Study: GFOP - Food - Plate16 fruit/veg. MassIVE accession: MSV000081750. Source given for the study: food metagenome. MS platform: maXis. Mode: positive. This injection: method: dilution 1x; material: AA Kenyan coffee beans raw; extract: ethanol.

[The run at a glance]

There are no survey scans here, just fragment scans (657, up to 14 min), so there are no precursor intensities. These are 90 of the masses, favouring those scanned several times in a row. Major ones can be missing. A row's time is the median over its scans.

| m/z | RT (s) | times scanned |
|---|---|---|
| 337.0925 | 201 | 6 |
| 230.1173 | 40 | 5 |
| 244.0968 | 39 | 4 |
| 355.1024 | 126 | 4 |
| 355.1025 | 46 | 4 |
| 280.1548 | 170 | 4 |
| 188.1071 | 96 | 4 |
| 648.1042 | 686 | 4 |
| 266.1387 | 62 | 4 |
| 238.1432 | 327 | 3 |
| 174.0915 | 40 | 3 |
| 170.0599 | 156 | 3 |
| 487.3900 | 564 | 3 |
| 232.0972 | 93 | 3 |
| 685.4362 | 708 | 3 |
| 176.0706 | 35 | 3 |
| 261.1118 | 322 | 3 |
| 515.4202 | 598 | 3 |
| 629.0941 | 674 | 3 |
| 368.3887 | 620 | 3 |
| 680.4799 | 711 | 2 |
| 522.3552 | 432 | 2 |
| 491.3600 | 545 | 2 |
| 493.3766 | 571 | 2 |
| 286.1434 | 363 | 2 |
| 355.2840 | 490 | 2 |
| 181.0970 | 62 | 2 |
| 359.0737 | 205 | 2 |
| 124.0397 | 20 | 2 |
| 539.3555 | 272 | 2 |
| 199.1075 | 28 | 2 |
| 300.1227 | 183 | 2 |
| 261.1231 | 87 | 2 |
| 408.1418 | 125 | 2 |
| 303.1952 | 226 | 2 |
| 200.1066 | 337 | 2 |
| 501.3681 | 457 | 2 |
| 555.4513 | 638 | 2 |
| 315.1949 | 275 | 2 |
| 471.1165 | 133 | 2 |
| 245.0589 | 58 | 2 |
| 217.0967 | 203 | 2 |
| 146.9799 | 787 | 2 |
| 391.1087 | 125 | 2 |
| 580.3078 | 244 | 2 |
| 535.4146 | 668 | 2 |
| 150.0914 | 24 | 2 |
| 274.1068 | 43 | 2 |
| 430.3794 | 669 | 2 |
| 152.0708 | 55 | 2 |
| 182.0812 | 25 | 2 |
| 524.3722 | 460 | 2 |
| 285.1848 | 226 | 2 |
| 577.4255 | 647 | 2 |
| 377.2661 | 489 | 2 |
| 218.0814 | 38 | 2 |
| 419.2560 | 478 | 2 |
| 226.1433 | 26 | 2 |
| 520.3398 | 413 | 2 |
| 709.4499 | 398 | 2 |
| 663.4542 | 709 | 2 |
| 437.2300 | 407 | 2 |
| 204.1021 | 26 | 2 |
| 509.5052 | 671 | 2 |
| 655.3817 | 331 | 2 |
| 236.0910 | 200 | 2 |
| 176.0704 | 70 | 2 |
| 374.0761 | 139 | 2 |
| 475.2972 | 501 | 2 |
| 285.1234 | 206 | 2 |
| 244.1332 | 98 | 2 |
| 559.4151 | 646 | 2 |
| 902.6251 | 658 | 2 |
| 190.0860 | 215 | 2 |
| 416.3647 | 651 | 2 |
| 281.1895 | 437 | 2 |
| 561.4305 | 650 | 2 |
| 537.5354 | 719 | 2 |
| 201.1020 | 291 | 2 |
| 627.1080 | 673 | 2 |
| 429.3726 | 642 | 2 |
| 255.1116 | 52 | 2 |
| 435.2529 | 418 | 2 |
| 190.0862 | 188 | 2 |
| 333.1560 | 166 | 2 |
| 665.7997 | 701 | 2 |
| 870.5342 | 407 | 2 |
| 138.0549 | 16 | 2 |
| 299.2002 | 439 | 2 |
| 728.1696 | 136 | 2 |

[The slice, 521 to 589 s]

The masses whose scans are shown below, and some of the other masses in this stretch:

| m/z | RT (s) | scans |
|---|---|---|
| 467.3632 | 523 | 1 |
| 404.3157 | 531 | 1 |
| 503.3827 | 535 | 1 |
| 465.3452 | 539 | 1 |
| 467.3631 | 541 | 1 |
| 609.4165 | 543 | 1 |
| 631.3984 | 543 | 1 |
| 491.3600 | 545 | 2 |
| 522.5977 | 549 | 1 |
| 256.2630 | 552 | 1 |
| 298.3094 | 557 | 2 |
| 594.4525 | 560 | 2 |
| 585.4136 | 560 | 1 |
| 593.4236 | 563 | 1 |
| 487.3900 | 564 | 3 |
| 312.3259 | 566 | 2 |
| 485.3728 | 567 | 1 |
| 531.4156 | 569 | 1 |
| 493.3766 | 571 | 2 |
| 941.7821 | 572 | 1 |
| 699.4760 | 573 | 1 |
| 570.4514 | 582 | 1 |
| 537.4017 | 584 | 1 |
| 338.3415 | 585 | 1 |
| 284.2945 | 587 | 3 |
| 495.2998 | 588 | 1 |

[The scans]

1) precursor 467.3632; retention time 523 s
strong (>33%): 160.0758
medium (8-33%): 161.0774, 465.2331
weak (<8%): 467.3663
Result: Likely formula C30H46N2O2 ([M+H]+, ion C30H47N2O2+). Estimated probability 0.81. Class: Indoles and derivatives.
Assigned peaks:
- 467.3663: C30H47N2O2+ (precursor)
- 160.0758: C10H10NO+

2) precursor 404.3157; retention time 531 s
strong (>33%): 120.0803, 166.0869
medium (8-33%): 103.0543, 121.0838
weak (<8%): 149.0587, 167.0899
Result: Putatively Phe-C16:0 (C25H41NO3, [M+H]+): CCCCCCCCCCCCCCCC(=O)NC(Cc1ccccc1)C(=O)O Alternative with the same formula: FA 16:0 amide of phenylalanine.
Assigned peaks:
- 166.0869: C9H12NO2+
- 120.0803: C8H10N+
- 103.0543: C8H7+

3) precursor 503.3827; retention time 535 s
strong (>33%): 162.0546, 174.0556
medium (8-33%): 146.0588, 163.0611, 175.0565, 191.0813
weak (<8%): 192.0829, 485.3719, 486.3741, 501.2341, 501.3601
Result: Composition C30H51N2O4+; not identified further. Estimated probability 0.93.
Assigned peaks:
- 191.0813: C10H11N2O2+
- 174.0556: C10H8NO2+
- 162.0546: C9H8NO2+

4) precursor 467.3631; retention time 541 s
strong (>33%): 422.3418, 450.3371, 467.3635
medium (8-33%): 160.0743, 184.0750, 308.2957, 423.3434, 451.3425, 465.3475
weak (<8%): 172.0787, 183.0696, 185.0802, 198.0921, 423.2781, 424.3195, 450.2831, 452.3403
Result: Composition C30H47N2O2+; not identified further. Estimated probability 1.00.
Assigned peaks:
- 467.3635: C30H47N2O2+ (precursor)
- 450.3371: C30H44NO2+ (NH3 lost)
- 424.3195: C28H42NO2+ (C2H5N lost)
- 422.3418: C29H44NO+ (CH3NO lost)
- 308.2957: C20H38NO+
- 198.0921: C13H12NO+
- 184.0750: C12H10NO+

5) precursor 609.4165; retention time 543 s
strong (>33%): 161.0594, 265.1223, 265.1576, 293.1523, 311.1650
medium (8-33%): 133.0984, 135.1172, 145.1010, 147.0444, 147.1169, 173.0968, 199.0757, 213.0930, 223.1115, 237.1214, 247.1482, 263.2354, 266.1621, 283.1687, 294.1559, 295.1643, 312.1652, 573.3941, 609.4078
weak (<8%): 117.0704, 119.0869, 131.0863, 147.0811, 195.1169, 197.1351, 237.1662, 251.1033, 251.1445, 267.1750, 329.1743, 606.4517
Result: Ion formula probably C38H57O6+.

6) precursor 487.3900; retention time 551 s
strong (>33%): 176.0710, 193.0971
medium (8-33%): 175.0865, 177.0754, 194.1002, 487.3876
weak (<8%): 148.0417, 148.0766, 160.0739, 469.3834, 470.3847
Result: Ion formula probably C30H51N2O3+. Estimated probability 0.60.
Assigned peaks:
- 487.3876: C30H51N2O3+ (precursor)
- 193.0971: C10H13N2O2+
- 176.0710: C10H10NO2+
- 175.0865: C10H11N2O+
- 148.0766: C9H10NO+

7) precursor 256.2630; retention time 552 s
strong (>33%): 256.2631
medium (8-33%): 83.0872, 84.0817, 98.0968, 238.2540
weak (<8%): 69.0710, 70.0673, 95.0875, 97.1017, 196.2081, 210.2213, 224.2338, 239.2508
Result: Ion formula probably C16H34NO+. The call may need more than this one scan. Estimated probability 0.83.
Assigned peaks:
- 256.2631: C16H34NO+ (precursor)
- 238.2540: C16H32N+ (H2O lost)
- 210.2213: C14H28N+ (C2H6O lost)
- 98.0968: C6H12N+
- 97.1017: C7H13+
- 84.0817: C5H10N+

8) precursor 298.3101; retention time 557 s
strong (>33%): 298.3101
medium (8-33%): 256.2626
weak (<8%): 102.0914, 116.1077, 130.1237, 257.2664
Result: [M+H]+ of C19H39NO; a weak lead is N-tetradecylpentanamide, CCCCCCCCCCCCCCNC(=O)CCCC or something close to it. Estimated probability 0.51.
Assigned peaks:
- 298.3101: C19H40NO+ (precursor)
- 256.2626: C16H34NO+ (C3H6 lost)
- 130.1237: C7H16NO+
- 116.1077: C6H14NO+
- 102.0914: C5H12NO+

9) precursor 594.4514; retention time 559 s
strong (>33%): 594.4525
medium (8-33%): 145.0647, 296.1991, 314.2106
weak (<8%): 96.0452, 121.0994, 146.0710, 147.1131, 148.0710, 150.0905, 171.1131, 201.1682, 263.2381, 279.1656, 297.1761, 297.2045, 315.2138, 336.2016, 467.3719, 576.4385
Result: By mass alone: 171.1131 C8H15N2O2+, 147.1131 C6H15N2O2+. Formula: undetermined. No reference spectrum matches.

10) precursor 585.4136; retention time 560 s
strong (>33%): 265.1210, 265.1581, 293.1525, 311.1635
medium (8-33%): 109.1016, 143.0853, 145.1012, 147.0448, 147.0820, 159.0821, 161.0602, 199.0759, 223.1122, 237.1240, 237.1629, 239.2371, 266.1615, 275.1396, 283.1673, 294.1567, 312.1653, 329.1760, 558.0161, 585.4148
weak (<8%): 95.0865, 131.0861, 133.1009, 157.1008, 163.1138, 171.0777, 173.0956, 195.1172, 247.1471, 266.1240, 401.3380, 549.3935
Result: By mass alone: 157.1008 C12H13+, 145.1012 C11H13+, 143.0853 C11H11+, 133.1009 C10H13+, 131.0861 C10H11+, 109.1016 C8H13+. Formula: undetermined. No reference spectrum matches.

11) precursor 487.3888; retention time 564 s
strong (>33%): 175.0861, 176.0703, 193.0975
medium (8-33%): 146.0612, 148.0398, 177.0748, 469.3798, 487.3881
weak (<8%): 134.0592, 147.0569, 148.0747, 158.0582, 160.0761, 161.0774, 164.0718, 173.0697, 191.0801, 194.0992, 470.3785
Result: Ion formula probably C30H51N2O3+. Estimated probability 0.60.
Assigned peaks:
- 487.3881: C30H51N2O3+ (precursor)
- 469.3798: C30H49N2O2+ (H2O lost)
- 193.0975: C10H13N2O2+
- 176.0703: C10H10NO2+
- 175.0861: C10H11N2O+
- 160.0761: C10H10NO+
- 148.0398: C8H6NO2+

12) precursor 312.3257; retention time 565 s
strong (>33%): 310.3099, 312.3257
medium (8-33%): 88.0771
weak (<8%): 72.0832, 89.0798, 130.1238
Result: Composition C20H42NO+; not identified further. This scan alone may not settle the call.

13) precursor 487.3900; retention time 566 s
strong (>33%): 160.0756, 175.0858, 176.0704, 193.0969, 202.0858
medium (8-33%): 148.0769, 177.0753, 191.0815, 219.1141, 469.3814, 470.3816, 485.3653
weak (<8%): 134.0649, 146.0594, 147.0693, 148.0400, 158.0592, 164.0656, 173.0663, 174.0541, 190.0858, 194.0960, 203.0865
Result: Likely formula C30H50N2O3 ([M+H]+, ion C30H51N2O3+). Estimated probability 0.77.
Possible structures for C30H50N2O3 [M+H]+ (probability):
- 0.29 20-hydroxy-N-[2-(5-hydroxy-1H-indol-3-yl)ethyl]icosanamide, O=C(CCCCCCCCCCCCCCCCCCCO)NCCc1c[nH]c2ccc(O)cc12
- 0.07 CCCCCCCCCCCCCCCCCC(O)CC(=O)NCCc1c[nH]c2ccc(O)cc12 (in silico)
- 0.64 not listed
Assigned peaks:
- 202.0858: C12H12NO2+
- 194.0960: C14H12N+
- 193.0969: C10H13N2O2+
- 191.0815: C10H11N2O2+
- 190.0858: C11H12NO2+
- 176.0704: C10H10NO2+
- 175.0858: C10H11N2O+
- 174.0541: C10H8NO2+
- 160.0756: C10H10NO+
- 158.0592: C10H8NO+
- 148.0400: C8H6NO2+
- 146.0594: C9H8NO+

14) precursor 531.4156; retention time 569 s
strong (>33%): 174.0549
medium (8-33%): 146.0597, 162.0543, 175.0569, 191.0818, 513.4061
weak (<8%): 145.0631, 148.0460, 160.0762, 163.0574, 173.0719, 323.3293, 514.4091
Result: Likely formula C32H54N2O4 ([M+H]+, ion C32H55N2O4+). Estimated probability 0.81. Class: Indoles and derivatives.
Possible structures for C32H54N2O4 [M+H]+ (probability):
- 0.14 CCCCCCCCCCCCCCCCCCCCCC(=O)NCCC1(O)C(=O)Nc2ccc(O)cc21 (in silico)
- 0.86 not listed
Assigned peaks:
- 513.4061: C32H53N2O3+ (H2O lost)
- 191.0818: C10H11N2O2+
- 174.0549: C10H8NO2+
- 162.0543: C9H8NO2+
- 160.0762: C10H10NO+
- 146.0597: C9H8NO+

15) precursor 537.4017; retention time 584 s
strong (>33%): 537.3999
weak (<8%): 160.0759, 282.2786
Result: Likely formula C32H54N2O3 ([M+Na]+, ion C32H54N2NaO3+). Estimated probability 0.92. Class: Indoles and derivatives. This ion alone may not settle the call.
Assigned peaks:
- 537.3999: C32H54N2NaO3+ (precursor)
- 282.2786: C18H36NO+
- 160.0759: C10H10NO+

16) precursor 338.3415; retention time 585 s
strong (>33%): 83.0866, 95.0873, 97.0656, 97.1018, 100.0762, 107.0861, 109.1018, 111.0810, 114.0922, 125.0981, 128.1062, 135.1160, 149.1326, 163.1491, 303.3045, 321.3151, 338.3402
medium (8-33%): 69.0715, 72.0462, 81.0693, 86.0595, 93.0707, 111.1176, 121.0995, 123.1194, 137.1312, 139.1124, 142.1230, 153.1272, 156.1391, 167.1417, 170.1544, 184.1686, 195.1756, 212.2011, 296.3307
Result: Likely formula C22H43NO ([M+H]+, ion C22H44NO+). Estimated probability 0.96. Class: Fatty Acyls.
Assigned peaks:
- 338.3402: C22H44NO+ (precursor)
- 321.3151: C22H41O+ (NH3 lost)
- 303.3045: C22H39+ (H2O + NH3 lost)
- 296.3307: C20H42N+ (C2H2O lost)
- 212.2011: C13H26NO+
- 170.1544: C10H20NO+
- 163.1491: C12H19+
- 156.1391: C9H18NO+
- 153.1272: C10H17O+
- 149.1326: C11H17+
- 142.1230: C8H16NO+
- 139.1124: C9H15O+
- 135.1160: C10H15+
- 128.1062: C7H14NO+
- 114.0922: C6H12NO+
- 111.1176: C8H15+
- 111.0810: C7H11O+
- 109.1018: C8H13+
- 107.0861: C8H11+
- 100.0762: C5H10NO+
- 97.1018: C7H13+
- 97.0656: C6H9O+
- 93.0707: C7H9+
- 86.0595: C4H8NO+
- 83.0866: C6H11+
- 81.0693: C6H9+

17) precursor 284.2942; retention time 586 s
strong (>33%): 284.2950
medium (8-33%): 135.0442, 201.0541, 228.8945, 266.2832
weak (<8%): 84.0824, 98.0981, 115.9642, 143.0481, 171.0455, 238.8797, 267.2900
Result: Ion formula probably C18H38NO+. This scan alone may not settle the call.

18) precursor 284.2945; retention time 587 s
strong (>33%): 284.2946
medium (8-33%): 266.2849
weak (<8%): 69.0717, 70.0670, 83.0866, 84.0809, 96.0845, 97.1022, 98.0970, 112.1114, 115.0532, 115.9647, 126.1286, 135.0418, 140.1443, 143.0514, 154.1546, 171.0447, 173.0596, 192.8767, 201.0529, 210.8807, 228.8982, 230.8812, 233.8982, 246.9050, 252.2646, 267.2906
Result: Likely formula C18H37NO ([M+H]+, ion C18H38NO+). Estimated probability 0.83.
Assigned peaks:
- 284.2946: C18H38NO+ (precursor)
- 266.2849: C18H36N+ (H2O lost)
- 140.1443: C9H18N+
- 126.1286: C8H16N+
- 112.1114: C7H14N+
- 98.0970: C6H12N+
- 97.1022: C7H13+
- 84.0809: C5H10N+
- 83.0866: C6H11+

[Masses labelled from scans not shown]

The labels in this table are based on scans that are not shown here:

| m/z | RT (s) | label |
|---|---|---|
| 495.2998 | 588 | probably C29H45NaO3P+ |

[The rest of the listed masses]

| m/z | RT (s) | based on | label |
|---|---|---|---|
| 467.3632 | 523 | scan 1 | probably C30H46N2O2 [M+H]+ |
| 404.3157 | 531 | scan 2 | putatively Phe-C16:0 or an isomer, C25H41NO3 [M+H]+ |
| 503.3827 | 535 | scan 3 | C30H51N2O4+ |
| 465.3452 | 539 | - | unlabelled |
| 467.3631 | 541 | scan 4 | C30H47N2O2+ |
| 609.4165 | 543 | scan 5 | tentatively C38H57O6+ |
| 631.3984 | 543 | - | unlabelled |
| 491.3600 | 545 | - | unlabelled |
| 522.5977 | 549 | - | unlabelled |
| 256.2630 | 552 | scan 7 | tentatively C16H34NO+ |
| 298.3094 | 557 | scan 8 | tentatively N-tetradecylpentanamide or an isomer, C19H39NO [M+H]+ |
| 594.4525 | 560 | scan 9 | unlabelled |
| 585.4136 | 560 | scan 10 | unlabelled |
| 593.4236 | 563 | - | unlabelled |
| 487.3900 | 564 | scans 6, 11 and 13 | probably C30H50N2O3 [M+H]+ |
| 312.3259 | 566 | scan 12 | probably C20H42NO+ |
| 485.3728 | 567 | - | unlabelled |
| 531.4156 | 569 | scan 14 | probably C32H54N2O4 [M+H]+ |
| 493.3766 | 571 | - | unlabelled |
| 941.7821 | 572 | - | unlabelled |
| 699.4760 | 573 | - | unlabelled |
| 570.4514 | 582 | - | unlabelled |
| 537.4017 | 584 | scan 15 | probably C32H54N2O3 [M+Na]+ |
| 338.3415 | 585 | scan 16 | probably C22H43NO [M+H]+ |
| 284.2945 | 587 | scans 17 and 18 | probably C18H37NO [M+H]+ |